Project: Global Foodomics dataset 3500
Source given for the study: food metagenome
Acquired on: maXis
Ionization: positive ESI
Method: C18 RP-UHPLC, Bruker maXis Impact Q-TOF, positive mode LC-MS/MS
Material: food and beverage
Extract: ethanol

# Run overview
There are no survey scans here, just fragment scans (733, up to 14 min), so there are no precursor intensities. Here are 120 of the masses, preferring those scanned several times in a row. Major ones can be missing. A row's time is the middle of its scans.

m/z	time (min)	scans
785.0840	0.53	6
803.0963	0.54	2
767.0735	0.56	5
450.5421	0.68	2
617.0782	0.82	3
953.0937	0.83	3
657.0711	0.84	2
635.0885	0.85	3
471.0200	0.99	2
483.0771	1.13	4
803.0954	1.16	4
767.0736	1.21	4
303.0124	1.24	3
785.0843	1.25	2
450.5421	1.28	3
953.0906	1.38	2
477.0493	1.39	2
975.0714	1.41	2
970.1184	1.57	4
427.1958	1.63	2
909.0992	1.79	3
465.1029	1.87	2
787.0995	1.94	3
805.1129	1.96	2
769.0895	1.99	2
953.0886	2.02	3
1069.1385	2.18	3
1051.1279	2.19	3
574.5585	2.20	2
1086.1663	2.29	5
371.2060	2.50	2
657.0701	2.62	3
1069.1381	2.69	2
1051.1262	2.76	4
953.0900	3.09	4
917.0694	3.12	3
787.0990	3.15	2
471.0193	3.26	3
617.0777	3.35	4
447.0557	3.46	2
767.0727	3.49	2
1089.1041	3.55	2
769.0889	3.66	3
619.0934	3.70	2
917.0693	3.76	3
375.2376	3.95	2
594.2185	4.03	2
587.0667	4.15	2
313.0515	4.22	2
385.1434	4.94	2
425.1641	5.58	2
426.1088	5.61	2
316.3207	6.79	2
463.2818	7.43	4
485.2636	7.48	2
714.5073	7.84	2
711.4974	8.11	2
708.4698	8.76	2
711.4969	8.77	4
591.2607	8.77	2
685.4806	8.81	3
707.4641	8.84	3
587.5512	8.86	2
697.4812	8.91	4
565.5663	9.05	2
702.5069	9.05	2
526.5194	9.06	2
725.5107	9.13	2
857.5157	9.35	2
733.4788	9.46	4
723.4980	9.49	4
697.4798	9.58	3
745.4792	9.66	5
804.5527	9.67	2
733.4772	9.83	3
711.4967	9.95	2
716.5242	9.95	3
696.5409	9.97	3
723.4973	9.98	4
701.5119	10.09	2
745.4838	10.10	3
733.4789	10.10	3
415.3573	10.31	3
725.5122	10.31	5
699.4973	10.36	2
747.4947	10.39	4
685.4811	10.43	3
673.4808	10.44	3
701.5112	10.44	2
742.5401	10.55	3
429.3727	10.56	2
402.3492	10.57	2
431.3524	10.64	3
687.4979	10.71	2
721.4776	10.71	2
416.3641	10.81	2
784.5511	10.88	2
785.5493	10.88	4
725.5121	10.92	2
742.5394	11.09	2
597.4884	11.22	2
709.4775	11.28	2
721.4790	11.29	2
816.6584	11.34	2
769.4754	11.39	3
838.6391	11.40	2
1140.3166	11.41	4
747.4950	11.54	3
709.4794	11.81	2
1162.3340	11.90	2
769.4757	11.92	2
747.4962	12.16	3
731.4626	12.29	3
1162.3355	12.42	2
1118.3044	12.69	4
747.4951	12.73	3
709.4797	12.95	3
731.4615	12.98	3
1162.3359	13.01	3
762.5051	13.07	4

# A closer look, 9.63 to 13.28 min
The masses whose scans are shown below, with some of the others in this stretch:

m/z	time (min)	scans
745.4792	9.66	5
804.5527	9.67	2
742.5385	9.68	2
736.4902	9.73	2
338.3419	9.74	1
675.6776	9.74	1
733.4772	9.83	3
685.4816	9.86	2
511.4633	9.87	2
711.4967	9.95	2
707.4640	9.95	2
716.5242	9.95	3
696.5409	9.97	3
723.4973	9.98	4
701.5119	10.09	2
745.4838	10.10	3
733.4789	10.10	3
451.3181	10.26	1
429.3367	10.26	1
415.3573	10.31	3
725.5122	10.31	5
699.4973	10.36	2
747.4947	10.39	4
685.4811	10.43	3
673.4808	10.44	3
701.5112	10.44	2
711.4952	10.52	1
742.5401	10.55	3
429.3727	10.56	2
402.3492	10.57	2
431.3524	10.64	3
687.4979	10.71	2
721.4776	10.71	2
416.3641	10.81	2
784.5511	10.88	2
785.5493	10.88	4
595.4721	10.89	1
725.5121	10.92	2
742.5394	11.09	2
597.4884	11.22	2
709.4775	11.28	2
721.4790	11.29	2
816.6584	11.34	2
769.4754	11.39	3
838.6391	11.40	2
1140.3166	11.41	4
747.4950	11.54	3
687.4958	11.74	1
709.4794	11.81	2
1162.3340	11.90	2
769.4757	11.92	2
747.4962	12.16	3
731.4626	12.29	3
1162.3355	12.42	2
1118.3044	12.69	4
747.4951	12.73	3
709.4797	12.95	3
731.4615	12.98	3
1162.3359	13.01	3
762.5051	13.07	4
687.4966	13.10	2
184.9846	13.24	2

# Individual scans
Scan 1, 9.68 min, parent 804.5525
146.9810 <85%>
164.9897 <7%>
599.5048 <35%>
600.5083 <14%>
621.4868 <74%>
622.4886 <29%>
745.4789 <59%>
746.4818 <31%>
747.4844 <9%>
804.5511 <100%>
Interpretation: A weak lead: PC 36:4, C44H80NO8P, [M+Na]+. Confidence 0.60.
Peak formulas, by exact mass:
  146.9810: C2H5NaO4P+
  745.4789: C41H71NaO8P+ (C3H9N lost)
  746.4818: C41H72NaO8P+•
  804.5511: C44H80NNaO8P+ precursor

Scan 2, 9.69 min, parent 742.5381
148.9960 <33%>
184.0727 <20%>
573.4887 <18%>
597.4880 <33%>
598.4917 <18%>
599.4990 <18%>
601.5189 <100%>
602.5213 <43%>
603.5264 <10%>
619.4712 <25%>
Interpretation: The ion is C41H77NO8P+. Confidence 0.99.
Peak formulas, by exact mass:
  184.0727: C5H15NO4P+
  597.4880: C39H65O4+
  598.4917: C35H69NO4P+
  599.4990: C39H67O4+
  601.5189: C39H69O4+

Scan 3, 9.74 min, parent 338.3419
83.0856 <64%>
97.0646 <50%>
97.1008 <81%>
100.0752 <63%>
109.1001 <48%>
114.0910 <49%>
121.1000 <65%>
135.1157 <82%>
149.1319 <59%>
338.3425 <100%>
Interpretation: The ion is C22H44NO+. Confidence 1.00.
Peak formulas, by exact mass:
  83.0856: C6H11+
  97.0646: C6H9O+
  97.1008: C7H13+
  100.0752: C5H10NO+
  109.1001: C8H13+
  114.0910: C6H12NO+
  121.1000: C9H13+
  135.1157: C10H15+
  149.1319: C11H17+
  338.3425: C22H44NO+ precursor

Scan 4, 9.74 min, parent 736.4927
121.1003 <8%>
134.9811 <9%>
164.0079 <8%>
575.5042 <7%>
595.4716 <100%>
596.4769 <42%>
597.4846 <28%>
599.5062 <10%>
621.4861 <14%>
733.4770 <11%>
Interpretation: Fragments are those of a phosphatidylethanolamine. Mass fits PE 36:6, C41H70NO8P, as [M+H]+.
Peak formulas, by exact mass:
  121.1003: C9H13+
  595.4716: C39H63O4+
  597.4846: C39H65O4+
  621.4861: C37H68NO4P+•

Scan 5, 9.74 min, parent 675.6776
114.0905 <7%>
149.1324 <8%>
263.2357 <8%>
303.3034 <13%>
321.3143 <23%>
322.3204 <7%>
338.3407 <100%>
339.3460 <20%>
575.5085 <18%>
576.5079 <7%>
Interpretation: The ion is C44H87N2O2+. Confidence 0.99. Class: Fatty Acyls.
Peak formulas, by exact mass:
  114.0905: C6H12NO+
  149.1324: C11H17+
  263.2357: C18H31O+
  303.3034: C22H39+
  321.3143: C22H41O+
  338.3407: C22H44NO+

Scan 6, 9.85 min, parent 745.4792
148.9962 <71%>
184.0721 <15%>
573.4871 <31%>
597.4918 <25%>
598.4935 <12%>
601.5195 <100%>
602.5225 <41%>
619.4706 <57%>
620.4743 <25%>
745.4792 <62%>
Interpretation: Ion formula probably C41H71NaO8P+. Confidence 0.71.
Possible structures for C41H71O8P [M+Na]+ (probability):
  CCC=CCC=CCC=CCCCCCCCC(=O)OC(COC(=O)CCCCCCCC=CCC=CCCCCC)COP(=O)(O)OCC: 0.43
  CCC=CCC=CCC=CCC=CCCCCCCC(=O)OC(COC(=O)CCCCCCCC=CCCCCCC)COP(=O)(O)OCC: 0.05
  none of these: 0.52
Peak formulas, by exact mass:
  148.9962: C2H7NaO4P+
  573.4871: C37H65O4+
  601.5195: C39H69O4+
  745.4792: C41H71NaO8P+ precursor

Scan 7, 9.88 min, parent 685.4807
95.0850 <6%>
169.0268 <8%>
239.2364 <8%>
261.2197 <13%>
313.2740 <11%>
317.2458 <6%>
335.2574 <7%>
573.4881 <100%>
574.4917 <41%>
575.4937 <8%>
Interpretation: [M+H]+ of C38H69O8P: CCC=CCC=CCC=CCCCCCCCC(=O)OC(COC(=O)CCCCCCCCCCCCCCC)COP(=O)(O)OC, or an isomer much like it. Confidence 0.94.
Possible structures for C38H69O8P [M+H]+ (probability):
  CCC=CCC=CCC=CCCCCCCCC(=O)OC(COC(=O)CCCCCCCCCCCCCCC)COP(=O)(O)OC: 0.29
  CCC=CCC=CCC=CCCCCCCCCCC(=O)OC(COC(=O)CCCCCCCCCCCCC)COP(=O)(O)OC: 0.04
  none of these: 0.67
Peak formulas, by exact mass:
  95.0850: C7H11+
  239.2364: C16H31O+
  261.2197: C18H29O+
  313.2740: C19H37O3+
  317.2458: C21H33O2+
  335.2574: C21H35O3+
  573.4881: C37H65O4+

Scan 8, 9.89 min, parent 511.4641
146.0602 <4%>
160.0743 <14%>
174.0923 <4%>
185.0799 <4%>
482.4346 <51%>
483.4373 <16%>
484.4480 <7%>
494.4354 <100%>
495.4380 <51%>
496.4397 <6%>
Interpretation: Mass differences fit NH3 to 494.4354. Ranked ion formulas (unconfirmed): C34H59N2O+, score 0.75. If right, neutral C34H58N2O, [M+H]+. Assuming C34H59N2O+: peaks explained: 494.4354 C34H56NO+, 484.4480 C33H58NO+, 482.4346 C33H56NO+, 160.0743 C10H10NO+, 146.0602 C9H8NO+. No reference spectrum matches.

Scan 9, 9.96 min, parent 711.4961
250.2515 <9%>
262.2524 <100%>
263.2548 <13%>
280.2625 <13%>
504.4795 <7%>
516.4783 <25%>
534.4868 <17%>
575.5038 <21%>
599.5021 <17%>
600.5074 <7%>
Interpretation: Ion formula probably C38H73NaO8P+. This ion alone may not settle the call. Some main peaks are unassigned, so the spectrum may be mixed.

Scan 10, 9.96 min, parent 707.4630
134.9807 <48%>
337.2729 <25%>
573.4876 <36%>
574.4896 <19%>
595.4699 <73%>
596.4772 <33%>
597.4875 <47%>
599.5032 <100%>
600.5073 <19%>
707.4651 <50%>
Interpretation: No confident formula. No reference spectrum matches.

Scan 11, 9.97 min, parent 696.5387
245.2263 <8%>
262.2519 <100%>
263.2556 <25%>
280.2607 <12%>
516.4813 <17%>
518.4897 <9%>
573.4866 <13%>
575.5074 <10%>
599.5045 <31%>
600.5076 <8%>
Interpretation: A weak lead: HexCer 34:3;O2, C40H73NO8, [M+H]+. Confidence 0.63.
Peak formulas, by exact mass:
  245.2263: C18H29+
  262.2519: C18H32N+
  280.2607: C18H34NO+
  518.4897: C34H64NO2+
  573.4866: C37H65O4+
  599.5045: C39H67O4+

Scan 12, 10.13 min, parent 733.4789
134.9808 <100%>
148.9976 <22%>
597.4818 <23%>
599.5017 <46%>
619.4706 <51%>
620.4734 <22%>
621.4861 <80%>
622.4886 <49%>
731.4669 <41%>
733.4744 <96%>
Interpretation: C40H71NaO8P+; most likely C40H71O8P as [M+Na]+. No structure assigned. Confidence 0.77.
Peak formulas, by exact mass:
  134.9808: CH5NaO4P+
  148.9976: C2H7NaO4P+
  733.4744: C40H71NaO8P+ precursor

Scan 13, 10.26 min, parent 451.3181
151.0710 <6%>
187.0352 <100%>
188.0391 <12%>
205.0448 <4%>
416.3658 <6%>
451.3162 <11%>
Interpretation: The ion is C28H44NaO3+. This ion alone may not settle the call. Confidence 0.97.
Peak formulas, by exact mass:
  151.0710: C7H12NaO2+
  187.0352: C9H8NaO3+
  451.3162: C28H44NaO3+ precursor

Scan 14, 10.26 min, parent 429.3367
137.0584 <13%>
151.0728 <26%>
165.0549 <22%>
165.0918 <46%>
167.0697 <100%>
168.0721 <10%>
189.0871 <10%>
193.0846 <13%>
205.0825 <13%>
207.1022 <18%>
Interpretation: The ion is C28H45O3+. Confidence 0.99.
Peak formulas, by exact mass:
  137.0584: C8H9O2+
  165.0549: C9H9O3+
  167.0697: C9H11O3+
  193.0846: C11H13O3+

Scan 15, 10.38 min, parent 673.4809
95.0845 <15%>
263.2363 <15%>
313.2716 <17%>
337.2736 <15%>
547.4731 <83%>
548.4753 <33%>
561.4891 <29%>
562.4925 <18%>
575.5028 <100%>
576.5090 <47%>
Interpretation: C37H70O8P+; most likely C37H69O8P as [M+H]+. No structure assigned. Confidence 0.90.
Peak formulas, by exact mass:
  95.0845: C7H11+
  263.2363: C18H31O+
  313.2716: C19H37O3+
  337.2736: C21H37O3+
  547.4731: C35H63O4+
  561.4891: C36H65O4+
  562.4925: C36H66O4+•
  575.5028: C37H67O4+ (H3PO4 lost)

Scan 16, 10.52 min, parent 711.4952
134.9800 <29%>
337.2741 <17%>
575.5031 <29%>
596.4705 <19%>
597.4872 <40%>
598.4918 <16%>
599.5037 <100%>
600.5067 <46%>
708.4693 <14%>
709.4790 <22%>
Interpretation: C40H72O8P+; most likely C40H71O8P as [M+H]+. No structure assigned. Confidence 0.83.
Peak formulas, by exact mass:
  337.2741: C21H37O3+
  575.5031: C37H67O4+
  597.4872: C39H65O4+
  599.5037: C39H67O4+

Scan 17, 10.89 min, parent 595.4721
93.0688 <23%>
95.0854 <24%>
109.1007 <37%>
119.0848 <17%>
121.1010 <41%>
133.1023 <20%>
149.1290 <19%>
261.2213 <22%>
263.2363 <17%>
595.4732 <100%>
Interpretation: The ion is C39H63O4+. Confidence 1.00. Class: Glycerolipids.
Peak formulas, by exact mass:
  93.0688: C7H9+
  95.0854: C7H11+
  109.1007: C8H13+
  119.0848: C9H11+
  121.1010: C9H13+
  261.2213: C18H29O+
  263.2363: C18H31O+
  595.4732: C39H63O4+ precursor

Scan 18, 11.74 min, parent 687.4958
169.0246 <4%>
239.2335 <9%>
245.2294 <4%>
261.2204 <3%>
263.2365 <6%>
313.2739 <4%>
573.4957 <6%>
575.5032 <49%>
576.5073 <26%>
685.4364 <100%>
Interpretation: Ion formula probably C38H72O8P+.

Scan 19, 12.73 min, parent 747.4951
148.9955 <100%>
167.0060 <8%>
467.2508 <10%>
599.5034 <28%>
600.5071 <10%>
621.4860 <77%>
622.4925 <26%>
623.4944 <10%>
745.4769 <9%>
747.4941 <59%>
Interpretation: Tentatively CCCCCC=CCC=CCCCCCCCC(=O)OCC(COP(=O)(O)OCC)OC(=O)CCCCCCCC=CCC=CCCCCC or a related isomer (C41H73O8P, [M+Na]+). Confidence 0.52.
Peak formulas, by exact mass:
  148.9955: C2H7NaO4P+
  167.0060: C2H9NaO5P+
  599.5034: C39H67O4+
  747.4941: C41H73NaO8P+ precursor

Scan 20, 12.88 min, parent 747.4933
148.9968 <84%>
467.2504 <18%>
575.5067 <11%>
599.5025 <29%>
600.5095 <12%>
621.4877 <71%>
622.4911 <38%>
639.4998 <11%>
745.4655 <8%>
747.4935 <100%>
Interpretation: Tentatively CCCCCC=CCC=CCCCCCCCC(=O)OCC(COP(=O)(O)OCC)OC(=O)CCCCCCCC=CCC=CCCCCC or a related isomer (C41H73O8P, [M+Na]+). Confidence 0.52.
Peak formulas, by exact mass:
  148.9968: C2H7NaO4P+
  639.4998: C41H67O5+
  747.4935: C41H73NaO8P+ precursor

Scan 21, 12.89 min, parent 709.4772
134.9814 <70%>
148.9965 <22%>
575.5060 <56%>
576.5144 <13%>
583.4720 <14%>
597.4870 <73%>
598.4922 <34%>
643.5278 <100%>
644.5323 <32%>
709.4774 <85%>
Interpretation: The ion is C38H71NaO8P+. This scan alone may not settle the call.

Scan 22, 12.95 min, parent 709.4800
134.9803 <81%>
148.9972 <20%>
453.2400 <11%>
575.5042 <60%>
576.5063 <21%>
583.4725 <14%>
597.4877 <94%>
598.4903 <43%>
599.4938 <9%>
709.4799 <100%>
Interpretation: C38H71NaO8P+; most likely C38H71O8P as [M+Na]+. No structure assigned. Confidence 0.90.
Peak formulas, by exact mass:
  134.9803: CH5NaO4P+
  148.9972: C2H7NaO4P+
  575.5042: C37H67O4+
  709.4799: C38H71NaO8P+ precursor

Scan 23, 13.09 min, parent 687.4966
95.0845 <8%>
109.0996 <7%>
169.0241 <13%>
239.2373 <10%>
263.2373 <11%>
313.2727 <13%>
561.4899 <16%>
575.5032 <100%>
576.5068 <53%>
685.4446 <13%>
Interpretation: C38H72O8P+; most likely C38H71O8P as [M+H]+. No structure assigned. Confidence 0.96.
Peak formulas, by exact mass:
  95.0845: C7H11+
  109.0996: C8H13+
  169.0241: C4H10O5P+
  239.2373: C16H31O+
  263.2373: C18H31O+
  313.2727: C19H37O3+
  575.5032: C37H67O4+
  576.5068: C37H68O4+•

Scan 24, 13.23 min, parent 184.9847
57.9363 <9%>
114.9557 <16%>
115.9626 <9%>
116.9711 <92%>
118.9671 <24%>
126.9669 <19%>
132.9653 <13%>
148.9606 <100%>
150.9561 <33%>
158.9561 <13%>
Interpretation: Likely inorganic or metal-containing ion. Confidence 0.80.

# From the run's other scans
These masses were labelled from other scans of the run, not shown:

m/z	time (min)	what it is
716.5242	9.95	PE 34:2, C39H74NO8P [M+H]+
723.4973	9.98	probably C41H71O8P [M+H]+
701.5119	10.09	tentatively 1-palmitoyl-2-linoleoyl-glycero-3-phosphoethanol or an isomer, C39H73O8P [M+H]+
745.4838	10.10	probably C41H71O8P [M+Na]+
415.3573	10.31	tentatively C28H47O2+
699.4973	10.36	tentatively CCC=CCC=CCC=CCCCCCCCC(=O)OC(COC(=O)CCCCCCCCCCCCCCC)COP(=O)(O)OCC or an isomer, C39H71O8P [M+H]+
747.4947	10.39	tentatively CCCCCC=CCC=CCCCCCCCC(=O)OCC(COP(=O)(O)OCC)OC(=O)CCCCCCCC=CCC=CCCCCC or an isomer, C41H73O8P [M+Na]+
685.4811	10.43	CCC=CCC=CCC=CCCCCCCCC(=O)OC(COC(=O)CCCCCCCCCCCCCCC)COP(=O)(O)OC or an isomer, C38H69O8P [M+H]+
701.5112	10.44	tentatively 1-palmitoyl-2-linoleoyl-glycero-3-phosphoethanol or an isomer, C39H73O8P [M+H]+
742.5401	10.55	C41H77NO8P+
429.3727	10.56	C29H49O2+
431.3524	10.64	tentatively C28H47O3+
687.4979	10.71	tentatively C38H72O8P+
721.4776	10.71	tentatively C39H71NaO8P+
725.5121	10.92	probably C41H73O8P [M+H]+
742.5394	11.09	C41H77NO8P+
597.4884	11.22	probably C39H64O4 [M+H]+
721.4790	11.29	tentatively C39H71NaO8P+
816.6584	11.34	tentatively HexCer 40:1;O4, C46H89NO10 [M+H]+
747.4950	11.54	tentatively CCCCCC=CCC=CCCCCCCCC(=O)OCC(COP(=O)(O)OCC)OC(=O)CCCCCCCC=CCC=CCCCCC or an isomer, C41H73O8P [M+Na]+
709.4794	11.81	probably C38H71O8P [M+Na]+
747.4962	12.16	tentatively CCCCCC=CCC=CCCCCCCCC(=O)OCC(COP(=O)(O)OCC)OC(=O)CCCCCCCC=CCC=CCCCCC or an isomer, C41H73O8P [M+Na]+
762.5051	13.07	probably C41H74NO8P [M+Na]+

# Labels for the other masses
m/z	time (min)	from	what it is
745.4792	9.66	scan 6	tentatively C41H71NaO8P+
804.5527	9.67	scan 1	tentatively PC 36:4, C44H80NO8P [M+Na]+
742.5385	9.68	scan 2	C41H77NO8P+
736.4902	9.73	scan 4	PE 36:6, C41H70NO8P [M+H]+
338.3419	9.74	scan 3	C22H44NO+
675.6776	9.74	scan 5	C44H87N2O2+
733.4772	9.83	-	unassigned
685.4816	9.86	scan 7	CCC=CCC=CCC=CCCCCCCCC(=O)OC(COC(=O)CCCCCCCCCCCCCCC)COP(=O)(O)OC or an isomer, C38H69O8P [M+H]+
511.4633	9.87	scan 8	unassigned
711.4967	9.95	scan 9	tentatively C38H73NaO8P+ (the spectrum may be mixed)
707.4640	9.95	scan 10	unassigned
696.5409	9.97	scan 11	tentatively HexCer 34:3;O2, C40H73NO8 [M+H]+
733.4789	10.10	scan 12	probably C40H71O8P [M+Na]+
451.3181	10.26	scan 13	probably C28H44NaO3+
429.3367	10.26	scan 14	C28H45O3+
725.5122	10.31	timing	probably [M+H]+ of the molecule that gives 747.4947 (C41H73O8P)
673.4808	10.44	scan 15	probably C37H69O8P [M+H]+
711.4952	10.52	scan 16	probably C40H71O8P [M+H]+
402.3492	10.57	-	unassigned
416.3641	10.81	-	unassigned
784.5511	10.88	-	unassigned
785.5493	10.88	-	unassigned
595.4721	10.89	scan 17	C39H63O4+
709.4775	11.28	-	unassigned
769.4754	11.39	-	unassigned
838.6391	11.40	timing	probably [M+Na]+ of the molecule that gives 816.6584 (tentatively HexCer 40:1;O4)
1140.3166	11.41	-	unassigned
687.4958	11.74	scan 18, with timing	probably [M+H]+ of the molecule that gives 709.4794 (C38H71O8P)
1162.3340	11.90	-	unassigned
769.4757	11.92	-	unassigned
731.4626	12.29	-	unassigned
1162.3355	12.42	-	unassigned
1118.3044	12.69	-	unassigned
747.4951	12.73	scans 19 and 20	tentatively CCCCCC=CCC=CCCCCCCCC(=O)OCC(COP(=O)(O)OCC)OC(=O)CCCCCCCC=CCC=CCCCCC or an isomer, C41H73O8P [M+Na]+
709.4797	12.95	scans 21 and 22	probably C38H71O8P [M+Na]+
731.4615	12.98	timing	probably [M+2Na-H]+ of the molecule that gives 709.4797 (C38H71O8P)
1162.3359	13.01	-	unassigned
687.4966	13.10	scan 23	probably C38H71O8P [M+H]+
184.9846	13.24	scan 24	probably an inorganic or metal-containing ion

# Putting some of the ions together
- At 10.39 min, 2 masses probably come from one molecule, tentatively CCCCCC=CCC=CCCCCCCCC(=O)OCC(COP(=O)(O)OCC)OC(=O)CCCCCCCC=CCC=CCCCCC or an isomer (C41H73O8P): 747.4947 [M+Na]+ and 725.5122 [M+H]+.
- At 11.34 min, 2 masses probably come from one molecule, tentatively HexCer 40:1;O4 (C46H89NO10): 816.6584 [M+H]+ and 838.6391 [M+Na]+.
- At 11.81 min, 2 masses probably come from one molecule, C38H71O8P: 709.4794 [M+Na]+ and 687.4958 [M+H]+.
- At 12.95 min, 2 masses probably come from one molecule, C38H71O8P: 709.4797 [M+Na]+ and 731.4615 [M+2Na-H]+.